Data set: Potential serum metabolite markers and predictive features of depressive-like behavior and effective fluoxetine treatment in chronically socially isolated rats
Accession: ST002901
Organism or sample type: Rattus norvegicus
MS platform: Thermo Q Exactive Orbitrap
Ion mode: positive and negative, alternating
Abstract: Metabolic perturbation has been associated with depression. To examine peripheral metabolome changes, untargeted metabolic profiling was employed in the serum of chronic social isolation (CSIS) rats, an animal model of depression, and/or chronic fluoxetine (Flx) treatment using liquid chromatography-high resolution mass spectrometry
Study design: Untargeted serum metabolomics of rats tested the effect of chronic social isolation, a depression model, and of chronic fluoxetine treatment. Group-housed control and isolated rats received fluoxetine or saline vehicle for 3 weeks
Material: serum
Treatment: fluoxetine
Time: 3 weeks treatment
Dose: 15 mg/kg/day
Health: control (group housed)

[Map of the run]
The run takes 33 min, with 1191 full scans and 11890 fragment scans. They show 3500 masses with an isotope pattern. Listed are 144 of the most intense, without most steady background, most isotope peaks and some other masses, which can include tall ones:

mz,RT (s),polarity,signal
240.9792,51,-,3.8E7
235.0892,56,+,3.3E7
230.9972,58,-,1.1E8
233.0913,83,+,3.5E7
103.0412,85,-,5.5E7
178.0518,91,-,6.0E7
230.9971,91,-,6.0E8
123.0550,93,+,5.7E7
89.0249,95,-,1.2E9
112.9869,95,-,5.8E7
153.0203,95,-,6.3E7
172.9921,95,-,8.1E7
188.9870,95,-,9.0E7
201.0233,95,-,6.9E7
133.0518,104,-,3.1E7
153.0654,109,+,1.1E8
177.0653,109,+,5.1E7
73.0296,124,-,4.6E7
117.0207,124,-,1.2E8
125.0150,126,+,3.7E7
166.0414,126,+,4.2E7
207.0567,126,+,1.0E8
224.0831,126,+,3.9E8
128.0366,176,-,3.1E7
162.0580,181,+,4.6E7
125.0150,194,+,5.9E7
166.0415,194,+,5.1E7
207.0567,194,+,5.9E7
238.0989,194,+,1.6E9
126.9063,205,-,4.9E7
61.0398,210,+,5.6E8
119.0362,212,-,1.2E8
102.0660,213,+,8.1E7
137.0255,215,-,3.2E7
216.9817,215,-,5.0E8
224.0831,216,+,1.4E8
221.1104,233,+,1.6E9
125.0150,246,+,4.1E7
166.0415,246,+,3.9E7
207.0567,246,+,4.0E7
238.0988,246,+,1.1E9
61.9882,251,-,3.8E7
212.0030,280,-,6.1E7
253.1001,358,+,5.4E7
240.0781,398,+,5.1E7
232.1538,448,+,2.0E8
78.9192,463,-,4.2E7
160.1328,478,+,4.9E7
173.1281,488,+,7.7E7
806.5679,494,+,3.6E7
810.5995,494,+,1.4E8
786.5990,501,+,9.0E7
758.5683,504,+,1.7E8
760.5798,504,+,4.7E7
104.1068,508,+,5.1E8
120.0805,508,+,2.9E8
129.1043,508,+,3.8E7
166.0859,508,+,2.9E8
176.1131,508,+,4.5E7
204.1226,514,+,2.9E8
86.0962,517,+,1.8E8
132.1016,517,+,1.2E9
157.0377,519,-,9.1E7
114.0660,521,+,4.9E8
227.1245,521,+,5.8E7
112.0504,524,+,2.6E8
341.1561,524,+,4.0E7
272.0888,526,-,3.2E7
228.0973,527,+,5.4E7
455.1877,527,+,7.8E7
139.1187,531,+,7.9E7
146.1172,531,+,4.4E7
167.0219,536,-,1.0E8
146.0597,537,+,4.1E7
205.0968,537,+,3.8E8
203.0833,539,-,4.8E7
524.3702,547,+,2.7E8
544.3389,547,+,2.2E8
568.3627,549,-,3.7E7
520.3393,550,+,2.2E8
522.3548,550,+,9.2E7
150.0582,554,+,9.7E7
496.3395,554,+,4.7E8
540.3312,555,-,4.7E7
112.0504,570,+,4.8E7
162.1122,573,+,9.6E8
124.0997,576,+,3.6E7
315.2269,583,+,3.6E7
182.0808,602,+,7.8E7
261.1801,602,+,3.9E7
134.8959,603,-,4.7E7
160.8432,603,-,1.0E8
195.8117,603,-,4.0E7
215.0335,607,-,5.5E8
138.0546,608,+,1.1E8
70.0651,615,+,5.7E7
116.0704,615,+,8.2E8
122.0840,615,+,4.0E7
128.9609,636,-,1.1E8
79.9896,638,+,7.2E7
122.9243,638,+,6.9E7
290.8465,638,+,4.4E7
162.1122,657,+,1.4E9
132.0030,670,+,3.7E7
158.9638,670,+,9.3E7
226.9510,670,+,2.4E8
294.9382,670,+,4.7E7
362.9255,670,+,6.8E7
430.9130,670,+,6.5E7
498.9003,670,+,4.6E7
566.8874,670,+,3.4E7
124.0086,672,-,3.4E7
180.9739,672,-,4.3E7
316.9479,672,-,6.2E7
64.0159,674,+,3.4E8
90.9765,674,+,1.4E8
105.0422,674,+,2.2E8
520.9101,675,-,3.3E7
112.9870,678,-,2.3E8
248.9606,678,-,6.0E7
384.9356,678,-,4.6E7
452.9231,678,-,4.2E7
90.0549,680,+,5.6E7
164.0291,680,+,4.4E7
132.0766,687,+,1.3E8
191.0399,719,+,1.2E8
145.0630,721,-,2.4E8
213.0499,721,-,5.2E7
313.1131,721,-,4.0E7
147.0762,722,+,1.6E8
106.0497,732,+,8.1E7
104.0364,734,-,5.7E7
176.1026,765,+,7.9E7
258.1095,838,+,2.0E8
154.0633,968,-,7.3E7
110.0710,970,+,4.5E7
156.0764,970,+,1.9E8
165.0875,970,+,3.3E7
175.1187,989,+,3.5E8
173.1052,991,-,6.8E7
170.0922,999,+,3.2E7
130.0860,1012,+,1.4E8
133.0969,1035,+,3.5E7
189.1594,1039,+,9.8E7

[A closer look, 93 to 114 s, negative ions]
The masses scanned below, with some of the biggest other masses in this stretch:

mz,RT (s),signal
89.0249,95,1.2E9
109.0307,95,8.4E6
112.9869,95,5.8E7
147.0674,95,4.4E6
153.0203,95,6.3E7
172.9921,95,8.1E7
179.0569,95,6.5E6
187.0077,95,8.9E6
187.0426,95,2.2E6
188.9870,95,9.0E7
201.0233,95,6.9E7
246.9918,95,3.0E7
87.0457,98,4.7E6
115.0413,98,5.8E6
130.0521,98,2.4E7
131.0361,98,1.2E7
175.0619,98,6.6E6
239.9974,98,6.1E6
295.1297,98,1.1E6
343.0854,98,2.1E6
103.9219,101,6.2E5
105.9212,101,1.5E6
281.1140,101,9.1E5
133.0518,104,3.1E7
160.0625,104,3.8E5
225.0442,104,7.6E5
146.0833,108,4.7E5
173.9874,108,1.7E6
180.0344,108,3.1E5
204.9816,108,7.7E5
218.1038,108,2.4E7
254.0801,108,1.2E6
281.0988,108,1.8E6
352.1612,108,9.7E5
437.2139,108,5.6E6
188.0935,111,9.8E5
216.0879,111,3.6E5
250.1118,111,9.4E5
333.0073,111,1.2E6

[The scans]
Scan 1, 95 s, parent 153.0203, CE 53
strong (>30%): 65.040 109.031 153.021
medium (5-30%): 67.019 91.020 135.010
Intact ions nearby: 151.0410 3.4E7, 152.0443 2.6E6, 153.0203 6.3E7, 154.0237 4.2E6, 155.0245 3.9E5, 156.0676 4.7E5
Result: Ion C7H5O4-, likely [M-H]- of C7H6O4; structure open. Confidence 0.91.
Structure candidates for C7H6O4 [M-H]-, most likely first:
- 3,5-dihydroxybenzoic acid, O=C(O)c1cc(O)cc(O)c1 (13%)
- 2,4-Dihydroxybenzoic acid, O=C(O)c1ccc(O)cc1O (8%)
- 2,6-Dihydroxybenzoic acid, O=C(O)c1c(O)cccc1O (7%)
- not listed (72%)
Peaks:
- 65.040 = C5H5- (C2O4 lost)
- 67.019 = C4H3O- (C3H2O3 lost)
- 153.021 = C7H5O4- precursor

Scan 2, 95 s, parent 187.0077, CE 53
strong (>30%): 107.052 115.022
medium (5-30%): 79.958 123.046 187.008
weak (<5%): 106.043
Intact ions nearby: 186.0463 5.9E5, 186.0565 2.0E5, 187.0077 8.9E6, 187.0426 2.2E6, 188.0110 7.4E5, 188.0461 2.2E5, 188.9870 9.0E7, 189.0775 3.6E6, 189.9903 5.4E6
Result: [M-H]- of C7H8O4S; best candidate, uncertain: p-Cresol sulfate, Cc1ccc(OS(=O)(=O)O)cc1. Confidence 0.51.
Structure candidates for C7H8O4S [M-H]-, most likely first:
- p-Cresol sulfate, Cc1ccc(OS(=O)(=O)O)cc1 (51%)
- o-cresol sulfate, Cc1ccccc1OS(=O)(=O)O (5%)
- not listed (44%)
Peaks:
- 107.052 = C7H7O- (SO3 lost)
- 115.022 = C5H7OS- (C2O3 lost)
- 123.046 = C7H7O2- (O2S lost)
- 187.008 = C7H7O4S- precursor

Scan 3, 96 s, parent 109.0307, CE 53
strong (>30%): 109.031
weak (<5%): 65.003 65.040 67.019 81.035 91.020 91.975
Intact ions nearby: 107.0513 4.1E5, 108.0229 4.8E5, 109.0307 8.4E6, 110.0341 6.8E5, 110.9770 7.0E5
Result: Precursor loses H2O to 91.020, CO to 81.035. No confident formula. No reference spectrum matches.

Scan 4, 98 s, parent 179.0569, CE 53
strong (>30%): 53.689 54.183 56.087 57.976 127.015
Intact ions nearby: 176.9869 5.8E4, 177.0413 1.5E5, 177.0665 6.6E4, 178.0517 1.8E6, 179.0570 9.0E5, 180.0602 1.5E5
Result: Tentative composition C7H7N4O2-. This ion alone may not settle the call. Some main peaks are unassigned, so the spectrum may be mixed.

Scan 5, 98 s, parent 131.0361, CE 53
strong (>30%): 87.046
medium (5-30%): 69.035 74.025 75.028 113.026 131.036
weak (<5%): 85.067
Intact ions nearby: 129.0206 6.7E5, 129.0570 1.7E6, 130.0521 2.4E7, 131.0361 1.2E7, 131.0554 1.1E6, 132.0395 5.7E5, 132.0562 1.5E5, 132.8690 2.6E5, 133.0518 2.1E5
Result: Tentative composition C6H3N4-. The call may need more than this one scan.

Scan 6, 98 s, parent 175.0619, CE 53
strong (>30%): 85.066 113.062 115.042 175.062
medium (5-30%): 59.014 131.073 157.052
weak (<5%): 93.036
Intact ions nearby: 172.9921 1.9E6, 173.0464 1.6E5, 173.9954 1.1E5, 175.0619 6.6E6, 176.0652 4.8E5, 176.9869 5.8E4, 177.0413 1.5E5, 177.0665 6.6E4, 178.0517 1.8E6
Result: Precursor loses C2H4O2 to 115.042. No confident formula. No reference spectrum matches.

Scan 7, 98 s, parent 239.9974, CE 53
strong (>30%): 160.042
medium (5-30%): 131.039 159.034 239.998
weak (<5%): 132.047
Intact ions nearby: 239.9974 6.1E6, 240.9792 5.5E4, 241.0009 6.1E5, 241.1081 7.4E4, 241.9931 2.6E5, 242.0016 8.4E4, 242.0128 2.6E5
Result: Tentative composition C9H6NO5S-. Confidence 0.81.
Peaks:
- 132.047 = C8H6NO-
- 160.042 = C9H6NO2- (SO3 lost)
- 239.998 = C9H6NO5S- precursor

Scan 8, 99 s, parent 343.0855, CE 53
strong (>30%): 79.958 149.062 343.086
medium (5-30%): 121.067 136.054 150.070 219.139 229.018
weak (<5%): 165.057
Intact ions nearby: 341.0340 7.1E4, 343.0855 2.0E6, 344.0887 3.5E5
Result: Ion C15H19O7S-, likely [M-H]- of C15H20O7S; structure open. Confidence 0.84.
Structure candidates for C15H20O7S [M-H]-, most likely first:
- gamma-CEHC sulfate, Cc1c(OS(=O)(=O)O)cc2c(c1C)OC(C)(CCC(=O)O)CC2 (50%)
- not listed (50%)
Peaks:
- 121.067 = C8H9O-
- 149.062 = C9H9O2-
- 219.139 = C14H19O2-
- 229.018 = C9H9O5S-
- 343.086 = C15H19O7S- precursor

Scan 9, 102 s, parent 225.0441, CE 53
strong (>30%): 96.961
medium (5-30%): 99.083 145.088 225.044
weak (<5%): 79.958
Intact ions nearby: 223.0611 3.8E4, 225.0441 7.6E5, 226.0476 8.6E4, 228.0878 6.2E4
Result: Reads as inorganic or metal-containing ion. Confidence 0.80.

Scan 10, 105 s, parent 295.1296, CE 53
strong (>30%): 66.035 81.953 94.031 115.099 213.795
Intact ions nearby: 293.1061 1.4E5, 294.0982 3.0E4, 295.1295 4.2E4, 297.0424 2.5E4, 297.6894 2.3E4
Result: Tentative composition C14H19N2O5-.

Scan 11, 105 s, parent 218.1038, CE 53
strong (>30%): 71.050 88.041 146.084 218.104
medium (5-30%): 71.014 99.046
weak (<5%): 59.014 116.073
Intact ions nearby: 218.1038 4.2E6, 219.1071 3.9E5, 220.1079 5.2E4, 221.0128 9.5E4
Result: Level 2: pantothenic acid | C9H17NO5 | [M-H]- | CC(C)(CO)C(O)C(=O)NCCC(=O)O. Belongs to Organic oxygen compounds > Organooxygen compounds.
Peaks:
- 59.014 = C2H3O2- acetate or sugar cross-ring ion
- 71.014 = C3H3O2-
- 71.050 = C4H7O- (piece *C(C)(C)CO)
- 88.041 = C3H6NO2-
- 99.046 = C5H7O2-
- 146.084 = C6H12NO3- (piece *NC(=O)C(O)C(C)(C)CO)
- 218.104 = C9H16NO5- precursor

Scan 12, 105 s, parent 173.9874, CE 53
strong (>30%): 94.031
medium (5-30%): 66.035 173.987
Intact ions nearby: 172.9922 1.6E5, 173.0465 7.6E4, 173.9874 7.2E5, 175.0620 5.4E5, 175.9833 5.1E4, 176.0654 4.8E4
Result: Ion C5H4NO4S-, likely [M-H]- of C5H5NO4S; structure open. Confidence 0.88.
Structure candidates for C5H5NO4S [M-H]-, most likely first:
- furan-2-ylmethylidenesulfamic acid, O=S(=O)(O)N=Cc1ccco1 (7%)
- 2-oxopyridine-1-sulfonic acid, O=c1ccccn1S(=O)(=O)O (5%)
- not listed (88%)
Peaks:
- 66.035 = C4H4N-
- 94.031 = C5H4NO- (SO3 lost)
- 173.987 = C5H4NO4S- precursor

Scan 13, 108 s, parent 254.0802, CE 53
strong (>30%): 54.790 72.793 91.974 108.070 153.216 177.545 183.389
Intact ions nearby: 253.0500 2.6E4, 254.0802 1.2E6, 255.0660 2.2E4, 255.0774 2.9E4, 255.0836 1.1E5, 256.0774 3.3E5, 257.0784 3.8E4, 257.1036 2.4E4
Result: Appears at about the same time as scan 11, and together they fit one molecule, C9H17NO5, as [M-H]- there and [M+Cl]- here. So this ion is probably C9H17ClNO5-.

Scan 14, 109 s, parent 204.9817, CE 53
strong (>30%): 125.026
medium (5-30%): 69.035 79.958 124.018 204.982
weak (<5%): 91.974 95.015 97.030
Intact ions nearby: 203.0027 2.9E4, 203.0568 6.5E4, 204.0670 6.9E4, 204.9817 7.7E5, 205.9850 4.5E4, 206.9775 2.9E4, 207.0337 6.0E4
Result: Tentative composition C6H5O6S-. Confidence 0.80.
Peaks:
- 69.035 = C4H5O-
- 125.026 = C6H5O3- (SO3 lost)
- 204.982 = C6H5O6S- precursor

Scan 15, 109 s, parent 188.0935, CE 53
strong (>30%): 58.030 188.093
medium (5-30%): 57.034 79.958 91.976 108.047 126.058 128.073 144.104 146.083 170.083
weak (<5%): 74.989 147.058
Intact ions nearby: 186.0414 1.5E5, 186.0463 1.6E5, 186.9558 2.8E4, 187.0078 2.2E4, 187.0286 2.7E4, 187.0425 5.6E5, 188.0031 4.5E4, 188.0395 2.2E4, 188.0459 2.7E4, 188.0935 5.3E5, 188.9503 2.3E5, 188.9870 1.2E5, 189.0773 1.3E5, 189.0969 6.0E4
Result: Ion C8H14NO4-, likely [M-H]- of C8H15NO4; structure open. Confidence 0.90. Class: Carboxylic acids and derivatives.
Peaks:
- 57.034 = C3H5O-
- 58.030 = C2H4NO-
- 108.047 = C6H6NO-
- 144.104 = C7H14NO2- (CO2 lost)
- 146.083 = C6H12NO3- (C2H2O lost)
- 170.083 = C8H12NO3- (H2O lost)
- 188.093 = C8H14NO4- precursor

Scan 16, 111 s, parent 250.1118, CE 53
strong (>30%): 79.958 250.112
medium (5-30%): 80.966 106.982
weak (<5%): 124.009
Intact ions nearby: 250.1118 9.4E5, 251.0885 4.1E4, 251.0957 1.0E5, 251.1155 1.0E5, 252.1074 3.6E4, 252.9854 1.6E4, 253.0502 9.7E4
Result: Likely calcium adduct ion: CaC12H20NO2-. Confidence 0.65.

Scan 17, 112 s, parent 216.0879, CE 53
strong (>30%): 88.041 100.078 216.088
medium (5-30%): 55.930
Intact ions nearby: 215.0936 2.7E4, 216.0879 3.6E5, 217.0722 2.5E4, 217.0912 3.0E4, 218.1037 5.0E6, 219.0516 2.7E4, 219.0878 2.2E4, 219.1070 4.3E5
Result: Ion C9H14NO5-, likely [M-H]- of C9H15NO5; structure open. Confidence 0.93. Class: Carboxylic acids and derivatives. A better scan would help confirm this.
Structure candidates for C9H15NO5 [M-H]-, most likely first:
- 2-(3-methylbutanoylamino)butanedioic acid, CC(C)CC(=O)NC(CC(=O)O)C(=O)O (17%)
- 2-(pentanoylamino)butanedioic acid, CCCCC(=O)NC(CC(=O)O)C(=O)O (in silico) (6%)
- not listed (77%)
Peaks:
- 88.041 = C3H6NO2-
- 100.078 = C5H10NO-
- 216.088 = C9H14NO5- precursor

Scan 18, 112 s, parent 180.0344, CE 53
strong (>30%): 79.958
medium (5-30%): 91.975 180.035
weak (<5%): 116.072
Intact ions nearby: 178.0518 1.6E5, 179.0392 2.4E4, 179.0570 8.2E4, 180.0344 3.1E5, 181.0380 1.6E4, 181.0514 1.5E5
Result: Ion C5H10NO4S-, likely [M-H]- of C5H11NO4S; structure open. Confidence 0.90.
Structure candidates for C5H11NO4S [M-H]-, most likely first:
- Acamprosate, CC(=O)NCCCS(=O)(=O)O (7%)
- 2-(propanoylamino)ethanesulfonic acid, CCC(=O)NCCS(=O)(=O)O (6%)
- not listed (87%)

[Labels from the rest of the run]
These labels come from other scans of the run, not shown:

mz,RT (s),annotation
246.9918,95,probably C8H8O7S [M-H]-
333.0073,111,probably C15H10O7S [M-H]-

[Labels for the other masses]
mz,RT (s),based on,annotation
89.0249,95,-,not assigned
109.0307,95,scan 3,not assigned
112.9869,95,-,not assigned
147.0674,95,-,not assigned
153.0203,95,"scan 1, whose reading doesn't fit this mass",not assigned
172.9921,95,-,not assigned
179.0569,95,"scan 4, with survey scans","probably an isotope peak of 178.0518, and not the ion that its scan alone suggests"
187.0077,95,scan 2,"tentatively p-Cresol sulfate, C7H8O4S [M-H]-"
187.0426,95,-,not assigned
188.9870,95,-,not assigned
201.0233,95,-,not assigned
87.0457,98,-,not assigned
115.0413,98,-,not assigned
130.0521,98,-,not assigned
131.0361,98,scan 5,tentatively C6H3N4-
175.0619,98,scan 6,not assigned
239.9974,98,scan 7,tentatively C9H6NO5S-
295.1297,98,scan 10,tentatively C14H19N2O5-
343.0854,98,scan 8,probably C15H20O7S [M-H]-
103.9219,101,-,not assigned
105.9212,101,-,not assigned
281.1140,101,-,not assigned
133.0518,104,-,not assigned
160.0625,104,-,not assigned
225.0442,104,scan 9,probably an inorganic or metal-containing ion
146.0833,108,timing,probably an in-source fragment of the molecule that gives 218.1038 (putatively pantothenic acid)
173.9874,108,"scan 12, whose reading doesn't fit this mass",not assigned
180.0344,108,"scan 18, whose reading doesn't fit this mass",not assigned
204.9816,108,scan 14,tentatively C6H5O6S-
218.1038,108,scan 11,"putatively pantothenic acid, C9H17NO5 [M-H]-"
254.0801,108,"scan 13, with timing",probably [M+Cl]- of the molecule that gives 218.1038 (putatively pantothenic acid)
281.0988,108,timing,probably [M+NO3]- of the molecule that gives 218.1038 (putatively pantothenic acid)
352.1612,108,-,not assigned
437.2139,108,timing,probably [2M-H]- of the molecule that gives 218.1038 (putatively pantothenic acid)
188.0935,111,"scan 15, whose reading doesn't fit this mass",not assigned
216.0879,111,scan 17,probably C9H15NO5 [M-H]-
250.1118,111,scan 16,probably a calcium adduct ion

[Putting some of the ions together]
- At 108 s, 5 masses probably come from one molecule, putatively pantothenic acid (C9H17NO5): 218.1038 [M-H]-, 254.0801 [M+Cl]-, 281.0988 [M+NO3]-, 437.2139 [2M-H]- and 146.0833 fragment.